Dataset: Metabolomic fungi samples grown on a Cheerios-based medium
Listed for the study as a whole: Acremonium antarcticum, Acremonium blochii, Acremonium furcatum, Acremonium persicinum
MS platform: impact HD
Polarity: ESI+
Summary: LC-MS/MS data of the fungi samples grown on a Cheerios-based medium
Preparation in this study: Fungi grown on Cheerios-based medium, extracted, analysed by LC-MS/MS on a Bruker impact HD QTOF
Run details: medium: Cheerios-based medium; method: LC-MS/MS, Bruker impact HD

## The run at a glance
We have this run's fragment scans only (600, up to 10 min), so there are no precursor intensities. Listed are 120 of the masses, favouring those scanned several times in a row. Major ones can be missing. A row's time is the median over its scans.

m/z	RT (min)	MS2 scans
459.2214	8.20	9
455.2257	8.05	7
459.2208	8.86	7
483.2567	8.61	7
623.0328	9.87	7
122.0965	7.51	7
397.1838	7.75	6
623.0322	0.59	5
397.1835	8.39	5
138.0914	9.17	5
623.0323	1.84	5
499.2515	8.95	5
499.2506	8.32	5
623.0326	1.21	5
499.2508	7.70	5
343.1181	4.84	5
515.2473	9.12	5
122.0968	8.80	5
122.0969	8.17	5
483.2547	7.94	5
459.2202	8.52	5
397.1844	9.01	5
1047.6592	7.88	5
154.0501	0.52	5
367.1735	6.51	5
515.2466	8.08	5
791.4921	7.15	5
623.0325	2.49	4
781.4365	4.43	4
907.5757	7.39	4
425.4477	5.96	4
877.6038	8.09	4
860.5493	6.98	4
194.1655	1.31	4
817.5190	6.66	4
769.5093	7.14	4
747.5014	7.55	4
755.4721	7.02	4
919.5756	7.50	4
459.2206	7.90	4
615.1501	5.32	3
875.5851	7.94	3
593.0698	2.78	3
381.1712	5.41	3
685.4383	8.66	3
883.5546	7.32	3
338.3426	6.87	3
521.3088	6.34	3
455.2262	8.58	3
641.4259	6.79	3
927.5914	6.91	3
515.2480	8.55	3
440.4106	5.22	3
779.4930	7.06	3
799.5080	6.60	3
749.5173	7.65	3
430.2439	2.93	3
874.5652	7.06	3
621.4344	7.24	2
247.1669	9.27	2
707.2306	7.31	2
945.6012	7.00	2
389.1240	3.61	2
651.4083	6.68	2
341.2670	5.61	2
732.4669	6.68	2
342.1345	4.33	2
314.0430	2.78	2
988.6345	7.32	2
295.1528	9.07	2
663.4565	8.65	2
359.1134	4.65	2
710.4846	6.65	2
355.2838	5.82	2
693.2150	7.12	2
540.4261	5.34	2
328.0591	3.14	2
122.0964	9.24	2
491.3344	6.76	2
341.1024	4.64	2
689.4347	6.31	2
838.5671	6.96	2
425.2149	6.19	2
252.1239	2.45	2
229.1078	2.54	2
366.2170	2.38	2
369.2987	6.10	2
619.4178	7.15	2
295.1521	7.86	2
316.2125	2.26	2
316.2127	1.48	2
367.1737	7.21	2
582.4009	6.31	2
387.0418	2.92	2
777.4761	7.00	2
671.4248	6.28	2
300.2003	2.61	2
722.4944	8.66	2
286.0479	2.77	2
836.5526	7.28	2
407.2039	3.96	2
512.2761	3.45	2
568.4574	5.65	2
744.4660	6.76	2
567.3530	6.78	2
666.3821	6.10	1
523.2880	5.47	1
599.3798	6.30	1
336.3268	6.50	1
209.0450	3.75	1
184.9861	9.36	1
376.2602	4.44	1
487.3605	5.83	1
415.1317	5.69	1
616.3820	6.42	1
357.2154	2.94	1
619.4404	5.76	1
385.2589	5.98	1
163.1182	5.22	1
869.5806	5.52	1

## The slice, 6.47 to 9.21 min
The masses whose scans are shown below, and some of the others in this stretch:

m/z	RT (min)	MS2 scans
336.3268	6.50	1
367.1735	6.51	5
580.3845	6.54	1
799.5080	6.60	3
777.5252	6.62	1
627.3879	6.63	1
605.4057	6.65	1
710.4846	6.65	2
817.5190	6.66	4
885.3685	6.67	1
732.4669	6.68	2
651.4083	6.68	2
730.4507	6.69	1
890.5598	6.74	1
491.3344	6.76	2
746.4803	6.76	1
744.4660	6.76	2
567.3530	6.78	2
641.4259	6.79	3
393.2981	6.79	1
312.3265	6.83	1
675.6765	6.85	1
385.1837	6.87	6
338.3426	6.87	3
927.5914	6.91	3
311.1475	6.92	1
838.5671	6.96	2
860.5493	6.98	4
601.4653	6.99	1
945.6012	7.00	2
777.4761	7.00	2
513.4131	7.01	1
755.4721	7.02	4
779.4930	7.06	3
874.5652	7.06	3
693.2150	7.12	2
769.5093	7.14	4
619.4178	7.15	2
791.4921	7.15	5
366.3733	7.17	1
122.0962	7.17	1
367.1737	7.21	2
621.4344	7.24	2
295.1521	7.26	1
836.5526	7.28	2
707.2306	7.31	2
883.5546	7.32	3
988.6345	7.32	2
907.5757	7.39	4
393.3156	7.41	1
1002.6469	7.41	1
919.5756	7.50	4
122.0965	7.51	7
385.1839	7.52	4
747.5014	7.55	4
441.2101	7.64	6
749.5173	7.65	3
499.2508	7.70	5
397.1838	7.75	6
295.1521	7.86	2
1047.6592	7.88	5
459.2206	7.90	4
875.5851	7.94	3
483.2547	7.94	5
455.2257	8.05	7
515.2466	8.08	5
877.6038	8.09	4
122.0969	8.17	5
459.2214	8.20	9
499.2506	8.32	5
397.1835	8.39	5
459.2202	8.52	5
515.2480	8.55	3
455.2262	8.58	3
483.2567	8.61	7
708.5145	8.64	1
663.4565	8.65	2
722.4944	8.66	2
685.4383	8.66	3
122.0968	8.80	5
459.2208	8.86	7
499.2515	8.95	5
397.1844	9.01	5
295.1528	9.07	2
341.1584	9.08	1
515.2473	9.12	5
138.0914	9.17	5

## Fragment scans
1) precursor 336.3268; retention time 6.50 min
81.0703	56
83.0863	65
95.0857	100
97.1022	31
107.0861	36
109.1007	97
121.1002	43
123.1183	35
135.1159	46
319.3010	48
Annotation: C22H42NO+; most likely C22H41NO as [M+H]+. No structure assigned. Confidence 0.93.
Peaks: 81.0703: C6H9+; 83.0863: C6H11+; 95.0857: C7H11+; 97.1022: C7H13+; 107.0861: C8H11+; 109.1007: C8H13+; 121.1002: C9H13+; 135.1159: C10H15+; 319.3010: C22H39O+

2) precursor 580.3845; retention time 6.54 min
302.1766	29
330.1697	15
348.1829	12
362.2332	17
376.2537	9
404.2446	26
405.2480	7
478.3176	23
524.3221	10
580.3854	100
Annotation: Losses from the precursor: C4H8 to 524.3221. No formula scored well. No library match.

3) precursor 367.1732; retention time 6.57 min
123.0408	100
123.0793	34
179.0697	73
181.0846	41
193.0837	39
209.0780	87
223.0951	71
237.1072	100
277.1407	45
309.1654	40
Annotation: Ion formula probably C19H27O7+. A better scan would help confirm this. Some main peaks are unassigned, so the spectrum may be mixed.

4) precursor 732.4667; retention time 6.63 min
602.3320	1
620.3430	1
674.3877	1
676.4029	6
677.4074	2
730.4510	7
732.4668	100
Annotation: Losses from the precursor: C4H8 to 676.4029. Ranked ion formulas (unconfirmed): C41H66NO10+, score 0.18. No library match.

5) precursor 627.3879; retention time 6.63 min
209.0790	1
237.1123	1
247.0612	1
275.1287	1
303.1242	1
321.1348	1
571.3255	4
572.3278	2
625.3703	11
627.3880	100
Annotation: Ion formula probably C35H56NaO8+. A better scan would help confirm this.

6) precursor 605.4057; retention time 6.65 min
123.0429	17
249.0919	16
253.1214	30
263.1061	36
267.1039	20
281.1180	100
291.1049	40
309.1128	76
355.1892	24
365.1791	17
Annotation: Ion formula probably C35H57O8+. A better scan would help confirm this. Confidence 0.61.
Peaks: 249.0919: C17H13O2+; 253.1214: C17H17O2+; 263.1061: C18H15O2+; 281.1180: C18H17O3+; 291.1049: C12H19O8+; 309.1128: C19H17O4+

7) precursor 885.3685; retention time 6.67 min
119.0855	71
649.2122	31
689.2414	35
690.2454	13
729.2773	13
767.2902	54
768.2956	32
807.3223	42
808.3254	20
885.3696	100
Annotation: Tentatively CC(C)(c1ccccc1)c1ccc(OP2(=O)OCC3(CO2)COP(=O)(Oc2ccc(C(C)(C)c4ccccc4)cc2C(C)(C)c2ccccc2)OC3)c(C(C)(C)c2ccccc2)c1 (C53H58O8P2, [M+H]+). Confidence 0.55.
Peaks: 119.0855: C9H11+; 807.3223: C47H53O8P2+; 885.3696: C53H59O8P2+ precursor
Chance of each structure for C53H58O8P2 [M+H]+: CC(C)(c1ccccc1)c1ccc(OP2(=O)OCC3(CO2)COP(=O)(Oc2ccc(C(C)(C)c4ccccc4)cc2C(C)(C)c2ccccc2)OC3)c(C(C)(C)c2ccccc2)c1: 0.55; other: 0.45

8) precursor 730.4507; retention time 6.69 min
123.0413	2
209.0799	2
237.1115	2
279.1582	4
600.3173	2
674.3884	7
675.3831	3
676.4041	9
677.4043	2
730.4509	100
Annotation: Losses from the precursor: C4H8 to 674.3884. Ranked ion formulas (unconfirmed): C39H65NNaO10+, score 0.10. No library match.

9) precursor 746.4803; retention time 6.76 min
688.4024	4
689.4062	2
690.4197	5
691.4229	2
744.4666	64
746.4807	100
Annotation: Ranked ion formulas (unconfirmed): C42H68NO10+, score 0.10. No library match.

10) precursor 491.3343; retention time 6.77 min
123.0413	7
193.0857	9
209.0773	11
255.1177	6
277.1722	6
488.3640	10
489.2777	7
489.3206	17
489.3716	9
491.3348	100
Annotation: No formula scored well. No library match.

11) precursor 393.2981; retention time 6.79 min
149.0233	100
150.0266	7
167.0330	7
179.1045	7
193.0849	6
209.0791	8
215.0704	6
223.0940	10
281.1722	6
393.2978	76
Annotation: Ion formula probably C22H42NaO4+. A better scan would help confirm this.

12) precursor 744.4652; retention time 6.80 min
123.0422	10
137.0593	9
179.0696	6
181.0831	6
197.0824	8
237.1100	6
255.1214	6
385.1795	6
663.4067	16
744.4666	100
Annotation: Ranked ion formulas (unconfirmed): C40H67NNaO10+, score 0.10. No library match.

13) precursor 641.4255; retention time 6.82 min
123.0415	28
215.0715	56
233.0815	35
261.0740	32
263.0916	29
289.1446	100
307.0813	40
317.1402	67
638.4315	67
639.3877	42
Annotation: Ion formula probably C35H61O10+. This ion alone may not settle the call. Confidence 0.73.
Peaks: 215.0715: C13H11O3+; 233.0815: C13H13O4+; 261.0740: C14H13O5+; 263.0916: C14H15O5+; 289.1446: C17H21O4+; 307.0813: C15H15O7+; 317.1402: C18H21O5+

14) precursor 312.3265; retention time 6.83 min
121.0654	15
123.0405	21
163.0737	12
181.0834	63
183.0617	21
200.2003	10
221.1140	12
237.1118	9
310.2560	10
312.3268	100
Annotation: Ion formula probably C20H42NO+. The call may need more than this one scan.

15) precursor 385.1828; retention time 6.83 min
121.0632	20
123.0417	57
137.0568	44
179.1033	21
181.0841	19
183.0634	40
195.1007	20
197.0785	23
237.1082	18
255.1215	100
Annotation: Ion formula probably C17H30NaO8+. Confidence 0.60.
Peaks: 179.1033: C9H16NaO2+; 195.1007: C11H15O3+; 197.0785: C8H14NaO4+; 237.1082: C11H18NaO4+

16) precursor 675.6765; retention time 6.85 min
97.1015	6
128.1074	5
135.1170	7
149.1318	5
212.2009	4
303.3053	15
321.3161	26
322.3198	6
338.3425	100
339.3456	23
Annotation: Composition C44H87N2O2+; not identified further. Confidence 1.00. Class: Fatty Acyls.
Peaks: 97.1015: C7H13+; 128.1074: C7H14NO+; 135.1170: C10H15+; 149.1318: C11H17+; 212.2009: C13H26NO+; 303.3053: C22H39+; 321.3161: C22H41O+; 338.3425: C22H44NO+

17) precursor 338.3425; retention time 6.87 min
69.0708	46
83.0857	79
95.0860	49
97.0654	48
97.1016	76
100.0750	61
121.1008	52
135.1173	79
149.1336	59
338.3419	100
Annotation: Composition C22H44NO+; not identified further. Confidence 1.00. Class: Fatty Acyls.
Peaks: 69.0708: C5H9+; 83.0857: C6H11+; 95.0860: C7H11+; 97.0654: C6H9O+; 97.1016: C7H13+; 100.0750: C5H10NO+; 121.1008: C9H13+; 135.1173: C10H15+; 338.3419: C22H44NO+ precursor

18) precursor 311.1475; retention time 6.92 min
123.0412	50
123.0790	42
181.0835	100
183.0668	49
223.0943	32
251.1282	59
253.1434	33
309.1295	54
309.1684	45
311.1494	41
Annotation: C14H24NaO6+; most likely C14H24O6 as [M+Na]+. No structure assigned. A better scan would help confirm this. Confidence 0.80.
Peaks: 181.0835: C8H14NaO3+; 251.1282: C14H19O4+; 253.1434: C14H21O4+; 311.1494: C14H24NaO6+ precursor

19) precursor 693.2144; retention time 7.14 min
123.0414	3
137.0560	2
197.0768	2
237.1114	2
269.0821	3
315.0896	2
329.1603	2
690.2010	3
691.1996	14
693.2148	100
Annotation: Ranked ion formulas (unconfirmed): C31H37N2O16+, score 0.10; C34H38NaO14+, score 0.09. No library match.

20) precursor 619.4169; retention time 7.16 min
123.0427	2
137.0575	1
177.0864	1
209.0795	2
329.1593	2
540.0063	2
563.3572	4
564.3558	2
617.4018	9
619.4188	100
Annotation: Ranked ion formulas (unconfirmed): C31H59N2O10+, score 0.09. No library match.

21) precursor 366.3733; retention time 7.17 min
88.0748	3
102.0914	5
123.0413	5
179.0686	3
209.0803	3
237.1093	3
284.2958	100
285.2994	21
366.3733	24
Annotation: [M+H]+ of C24H47NO; a weak lead is N-cyclohexyloctadecanamide, CCCCCCCCCCCCCCCCCC(=O)NC1CCCCC1 or something close to it. A better scan would help confirm this. Confidence 0.68.
Peaks: 102.0914: C5H12NO+; 284.2958: C18H38NO+; 366.3733: C24H48NO+ precursor

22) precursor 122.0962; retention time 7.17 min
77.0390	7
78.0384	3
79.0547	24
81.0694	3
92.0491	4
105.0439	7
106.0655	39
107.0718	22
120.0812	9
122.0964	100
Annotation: C8H12N+; most likely C8H11N as [M+H]+. No structure assigned. Confidence 0.89.
Peaks: 77.0390: C6H5+; 79.0547: C6H7+; 81.0694: C6H9+; 92.0491: C6H6N+; 106.0655: C7H8N+; 122.0964: C8H12N+ precursor
Chance of each structure for C8H11N [M+H]+: 2,4,6-Trimethylpyridine, Cc1cc(C)nc(C)c1: 0.21; 3,5-Xylidine, Cc1cc(C)cc(N)c1: 0.04; 2,3-Xylidine, Cc1cccc(N)c1C: 0.03; 2,4-Dimethylaniline, Cc1ccc(N)c(C)c1: 0.03; other: 0.69

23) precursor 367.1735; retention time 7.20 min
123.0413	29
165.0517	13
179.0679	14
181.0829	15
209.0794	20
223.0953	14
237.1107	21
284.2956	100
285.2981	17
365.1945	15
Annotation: Ion formula probably C19H27O7+. A better scan would help confirm this. Some main peaks are unassigned, so the spectrum may be mixed.

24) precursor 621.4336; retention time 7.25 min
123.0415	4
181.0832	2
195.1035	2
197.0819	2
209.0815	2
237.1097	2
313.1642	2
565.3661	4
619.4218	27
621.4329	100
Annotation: Losses from the precursor: C4H8 to 565.3661. Ranked ion formulas (unconfirmed): C34H62NaO8+, score 0.25. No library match.

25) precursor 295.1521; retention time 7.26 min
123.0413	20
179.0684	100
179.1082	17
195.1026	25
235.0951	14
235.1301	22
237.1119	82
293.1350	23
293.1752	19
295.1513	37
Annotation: Ion formula probably C14H24NaO5+. Confidence 0.80.
Peaks: 179.0684: C8H12NaO3+; 195.1026: C11H15O3+; 235.0951: C11H16NaO4+; 235.1301: C12H20NaO3+; 295.1513: C14H24NaO5+ precursor
Chance of each structure for C14H24O5 [M+Na]+: 1,2-bis[(4S)-2,2-dimethyl-1,3-dioxolan-4-yl]but-3-en-2-ol, C=CC(O)(CC1COC(C)(C)O1)C1COC(C)(C)O1: 0.16; other: 0.84

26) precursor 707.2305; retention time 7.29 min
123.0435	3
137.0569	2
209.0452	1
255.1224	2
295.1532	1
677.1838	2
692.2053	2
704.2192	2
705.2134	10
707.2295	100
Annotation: Ranked ion formulas (unconfirmed): C35H40NaO14+, score 0.08. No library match.

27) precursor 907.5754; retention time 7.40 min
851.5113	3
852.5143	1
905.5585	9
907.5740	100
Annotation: Ion formula probably C48H84NaO14+. A better scan would help confirm this.

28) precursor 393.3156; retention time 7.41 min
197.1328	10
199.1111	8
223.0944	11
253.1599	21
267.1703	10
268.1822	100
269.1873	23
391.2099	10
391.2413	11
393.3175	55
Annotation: Ion formula probably C28H41O+. A better scan would help confirm this. Confidence 0.73.
Peaks: 197.1328: C15H17+; 199.1111: C14H15O+; 253.1599: C18H21O+; 393.3175: C28H41O+ precursor

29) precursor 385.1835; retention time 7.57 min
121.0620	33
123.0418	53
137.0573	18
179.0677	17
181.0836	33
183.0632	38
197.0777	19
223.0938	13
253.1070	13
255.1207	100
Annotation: Ion formula probably C17H30NaO8+. Confidence 0.60.
Peaks: 121.0620: C6H10NaO+; 179.0677: C8H12NaO3+; 181.0836: C8H14NaO3+; 197.0777: C8H14NaO4+; 223.0938: C10H16NaO4+

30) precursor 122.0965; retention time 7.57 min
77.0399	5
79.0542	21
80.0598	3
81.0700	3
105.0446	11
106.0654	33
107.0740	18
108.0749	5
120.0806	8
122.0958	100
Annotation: C8H12N+; most likely C8H11N as [M+H]+. No structure assigned. Confidence 0.99. Class: Pyridines and derivatives.
Peaks: 79.0542: C6H7+; 81.0700: C6H9+; 106.0654: C7H8N+; 122.0958: C8H12N+ precursor
Chance of each structure for C8H11N [M+H]+: 2,4,6-Trimethylpyridine, Cc1cc(C)nc(C)c1: 0.38; 2,3,6-trimethylpyridine, Cc1ccc(C)c(C)n1: 0.04; other: 0.58

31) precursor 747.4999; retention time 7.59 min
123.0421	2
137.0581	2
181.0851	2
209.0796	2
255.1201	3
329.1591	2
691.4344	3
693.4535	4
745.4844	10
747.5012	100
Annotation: Losses from the precursor: C4H8 to 691.4344. Ranked ion formulas (unconfirmed): C41H72NaO10+, score 0.13. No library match.

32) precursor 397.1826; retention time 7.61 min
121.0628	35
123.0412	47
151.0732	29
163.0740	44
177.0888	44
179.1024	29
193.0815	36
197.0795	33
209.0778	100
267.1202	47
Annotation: Ion formula probably C18H30NaO8+. A better scan would help confirm this. Confidence 0.71.
Peaks: 121.0628: C6H10NaO+; 151.0732: C7H12NaO2+; 163.0740: C10H11O2+; 177.0888: C9H14NaO2+; 179.1024: C9H16NaO2+; 193.0815: C9H14NaO3+

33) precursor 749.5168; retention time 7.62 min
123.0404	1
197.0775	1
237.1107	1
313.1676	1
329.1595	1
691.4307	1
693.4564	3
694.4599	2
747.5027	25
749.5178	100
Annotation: Losses from the precursor: C4H8 to 693.4564. Ranked ion formulas (unconfirmed): C41H74NaO10+, score 0.11. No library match.

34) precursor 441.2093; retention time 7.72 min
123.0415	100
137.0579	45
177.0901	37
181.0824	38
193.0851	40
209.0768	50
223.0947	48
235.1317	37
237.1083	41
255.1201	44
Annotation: C20H34NaO9+; most likely C20H34O9 as [M+Na]+. No structure assigned. A better scan would help confirm this. Confidence 0.79.
Peaks: 177.0901: C11H13O2+; 181.0824: C8H14NaO3+; 193.0851: C11H13O3+; 237.1083: C11H18NaO4+

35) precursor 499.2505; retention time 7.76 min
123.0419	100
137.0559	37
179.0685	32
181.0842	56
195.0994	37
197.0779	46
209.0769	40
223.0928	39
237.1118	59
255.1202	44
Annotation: Ranked ion formulas (unconfirmed): C23H40NaO10+, score 0.13. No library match.

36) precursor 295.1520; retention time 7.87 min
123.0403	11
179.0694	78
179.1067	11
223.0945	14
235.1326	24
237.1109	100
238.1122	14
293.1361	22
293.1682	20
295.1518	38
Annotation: Ion formula probably C14H24NaO5+.

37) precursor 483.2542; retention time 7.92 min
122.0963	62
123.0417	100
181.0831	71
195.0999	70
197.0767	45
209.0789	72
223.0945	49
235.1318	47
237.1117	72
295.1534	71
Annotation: Ion formula probably C23H40NaO9+. A better scan would help confirm this. Confidence 0.55.
Peaks: 181.0831: C8H14NaO3+; 197.0767: C8H14NaO4+; 237.1117: C13H17O4+; 295.1534: C16H23O5+

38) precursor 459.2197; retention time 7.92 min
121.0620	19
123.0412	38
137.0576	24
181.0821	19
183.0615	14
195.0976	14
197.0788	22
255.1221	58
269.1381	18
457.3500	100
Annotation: Likely magnesium adduct ion: MgC16H38N3O8Cl+. Confidence 0.85.

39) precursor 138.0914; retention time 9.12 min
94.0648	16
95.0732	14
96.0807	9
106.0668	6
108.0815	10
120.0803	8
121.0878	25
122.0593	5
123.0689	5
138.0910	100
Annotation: C8H12NO+; most likely C8H11NO as [M+H]+. No structure assigned. Confidence 0.91.
Peaks: 94.0648: C6H8N+; 96.0807: C6H10N+; 108.0815: C7H10N+; 120.0803: C8H10N+; 122.0593: C7H8NO+; 138.0910: C8H12NO+ precursor

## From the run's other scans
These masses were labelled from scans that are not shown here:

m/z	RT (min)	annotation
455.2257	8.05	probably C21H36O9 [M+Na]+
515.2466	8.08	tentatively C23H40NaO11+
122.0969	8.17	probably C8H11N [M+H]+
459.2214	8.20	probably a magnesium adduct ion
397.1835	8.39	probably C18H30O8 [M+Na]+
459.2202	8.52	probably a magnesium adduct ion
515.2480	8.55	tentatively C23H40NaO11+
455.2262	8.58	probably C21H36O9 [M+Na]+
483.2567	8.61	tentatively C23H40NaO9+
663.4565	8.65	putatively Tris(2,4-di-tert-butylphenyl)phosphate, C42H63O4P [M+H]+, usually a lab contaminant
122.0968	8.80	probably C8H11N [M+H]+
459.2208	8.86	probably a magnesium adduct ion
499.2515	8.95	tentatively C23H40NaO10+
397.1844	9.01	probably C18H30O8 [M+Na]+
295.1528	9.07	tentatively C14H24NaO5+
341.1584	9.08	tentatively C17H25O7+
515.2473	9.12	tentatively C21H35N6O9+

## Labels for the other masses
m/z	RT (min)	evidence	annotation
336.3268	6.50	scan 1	probably C22H41NO [M+H]+
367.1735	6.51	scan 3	tentatively C19H27O7+ (the spectrum may be mixed)
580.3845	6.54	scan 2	unknown
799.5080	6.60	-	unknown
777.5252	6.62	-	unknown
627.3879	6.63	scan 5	tentatively C35H56NaO8+
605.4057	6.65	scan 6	tentatively C35H57O8+
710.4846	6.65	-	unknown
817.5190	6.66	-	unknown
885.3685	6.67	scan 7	tentatively CC(C)(c1ccccc1)c1ccc(OP2(=O)OCC3(CO2)COP(=O)(Oc2ccc(C(C)(C)c4ccccc4)cc2C(C)(C)c2ccccc2)OC3)c(C(C)(C)c2ccccc2)c1, C53H58O8P2 [M+H]+, usually a lab contaminant
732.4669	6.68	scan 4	unknown
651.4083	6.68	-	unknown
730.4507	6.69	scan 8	unknown
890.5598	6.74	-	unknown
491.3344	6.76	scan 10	unknown
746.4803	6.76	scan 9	unknown
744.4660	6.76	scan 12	unknown
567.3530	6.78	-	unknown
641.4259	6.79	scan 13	tentatively C35H61O10+
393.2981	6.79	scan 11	tentatively C22H42NaO4+
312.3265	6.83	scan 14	tentatively C20H42NO+
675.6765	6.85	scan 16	C44H87N2O2+
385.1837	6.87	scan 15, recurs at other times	tentatively C17H30NaO8+ (perhaps background, or a peak's tail)
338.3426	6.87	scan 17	C22H44NO+
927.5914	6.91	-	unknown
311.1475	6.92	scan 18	probably C14H24O6 [M+Na]+
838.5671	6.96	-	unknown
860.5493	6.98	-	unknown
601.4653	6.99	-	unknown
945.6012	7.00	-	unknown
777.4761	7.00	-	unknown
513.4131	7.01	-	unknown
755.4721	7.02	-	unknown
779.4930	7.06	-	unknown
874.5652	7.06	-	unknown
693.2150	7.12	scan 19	unknown
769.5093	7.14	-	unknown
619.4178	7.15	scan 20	unknown
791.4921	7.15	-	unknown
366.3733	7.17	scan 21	tentatively N-cyclohexyloctadecanamide or an isomer, C24H47NO [M+H]+, usually a lab contaminant
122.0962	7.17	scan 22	probably C8H11N [M+H]+
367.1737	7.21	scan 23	tentatively C19H27O7+ (the spectrum may be mixed)
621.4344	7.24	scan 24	unknown
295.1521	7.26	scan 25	tentatively C14H24NaO5+
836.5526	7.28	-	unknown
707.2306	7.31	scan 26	unknown
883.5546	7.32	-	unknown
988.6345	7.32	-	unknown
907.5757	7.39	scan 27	tentatively C48H84NaO14+
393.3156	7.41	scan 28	tentatively C28H41O+
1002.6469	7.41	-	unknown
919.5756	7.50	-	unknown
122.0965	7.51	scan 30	probably C8H11N [M+H]+
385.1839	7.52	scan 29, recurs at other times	tentatively C17H30NaO8+ (perhaps background, or a peak's tail)
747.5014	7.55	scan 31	unknown
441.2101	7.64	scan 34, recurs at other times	probably C20H34O9 [M+Na]+ (perhaps background, or a peak's tail)
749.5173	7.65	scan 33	unknown
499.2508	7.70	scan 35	unknown
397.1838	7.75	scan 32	tentatively C18H30NaO8+
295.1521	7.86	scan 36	tentatively C14H24NaO5+
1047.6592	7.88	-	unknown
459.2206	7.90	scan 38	probably a magnesium adduct ion
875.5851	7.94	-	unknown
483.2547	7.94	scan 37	tentatively C23H40NaO9+
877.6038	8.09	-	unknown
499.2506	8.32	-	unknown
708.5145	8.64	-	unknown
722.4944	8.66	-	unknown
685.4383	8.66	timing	probably [M+Na]+ of the molecule that gives 663.4565 (putatively Tris(2,4-di-tert-butylphenyl)phosphate), usually a lab contaminant
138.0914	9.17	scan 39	probably C8H11NO [M+H]+

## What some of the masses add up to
- At 8.65 min, 2 masses probably come from one molecule, putatively Tris(2,4-di-tert-butylphenyl)phosphate (C42H63O4P), usually a lab contaminant: 663.4565 [M+H]+ and 685.4383 [M+Na]+.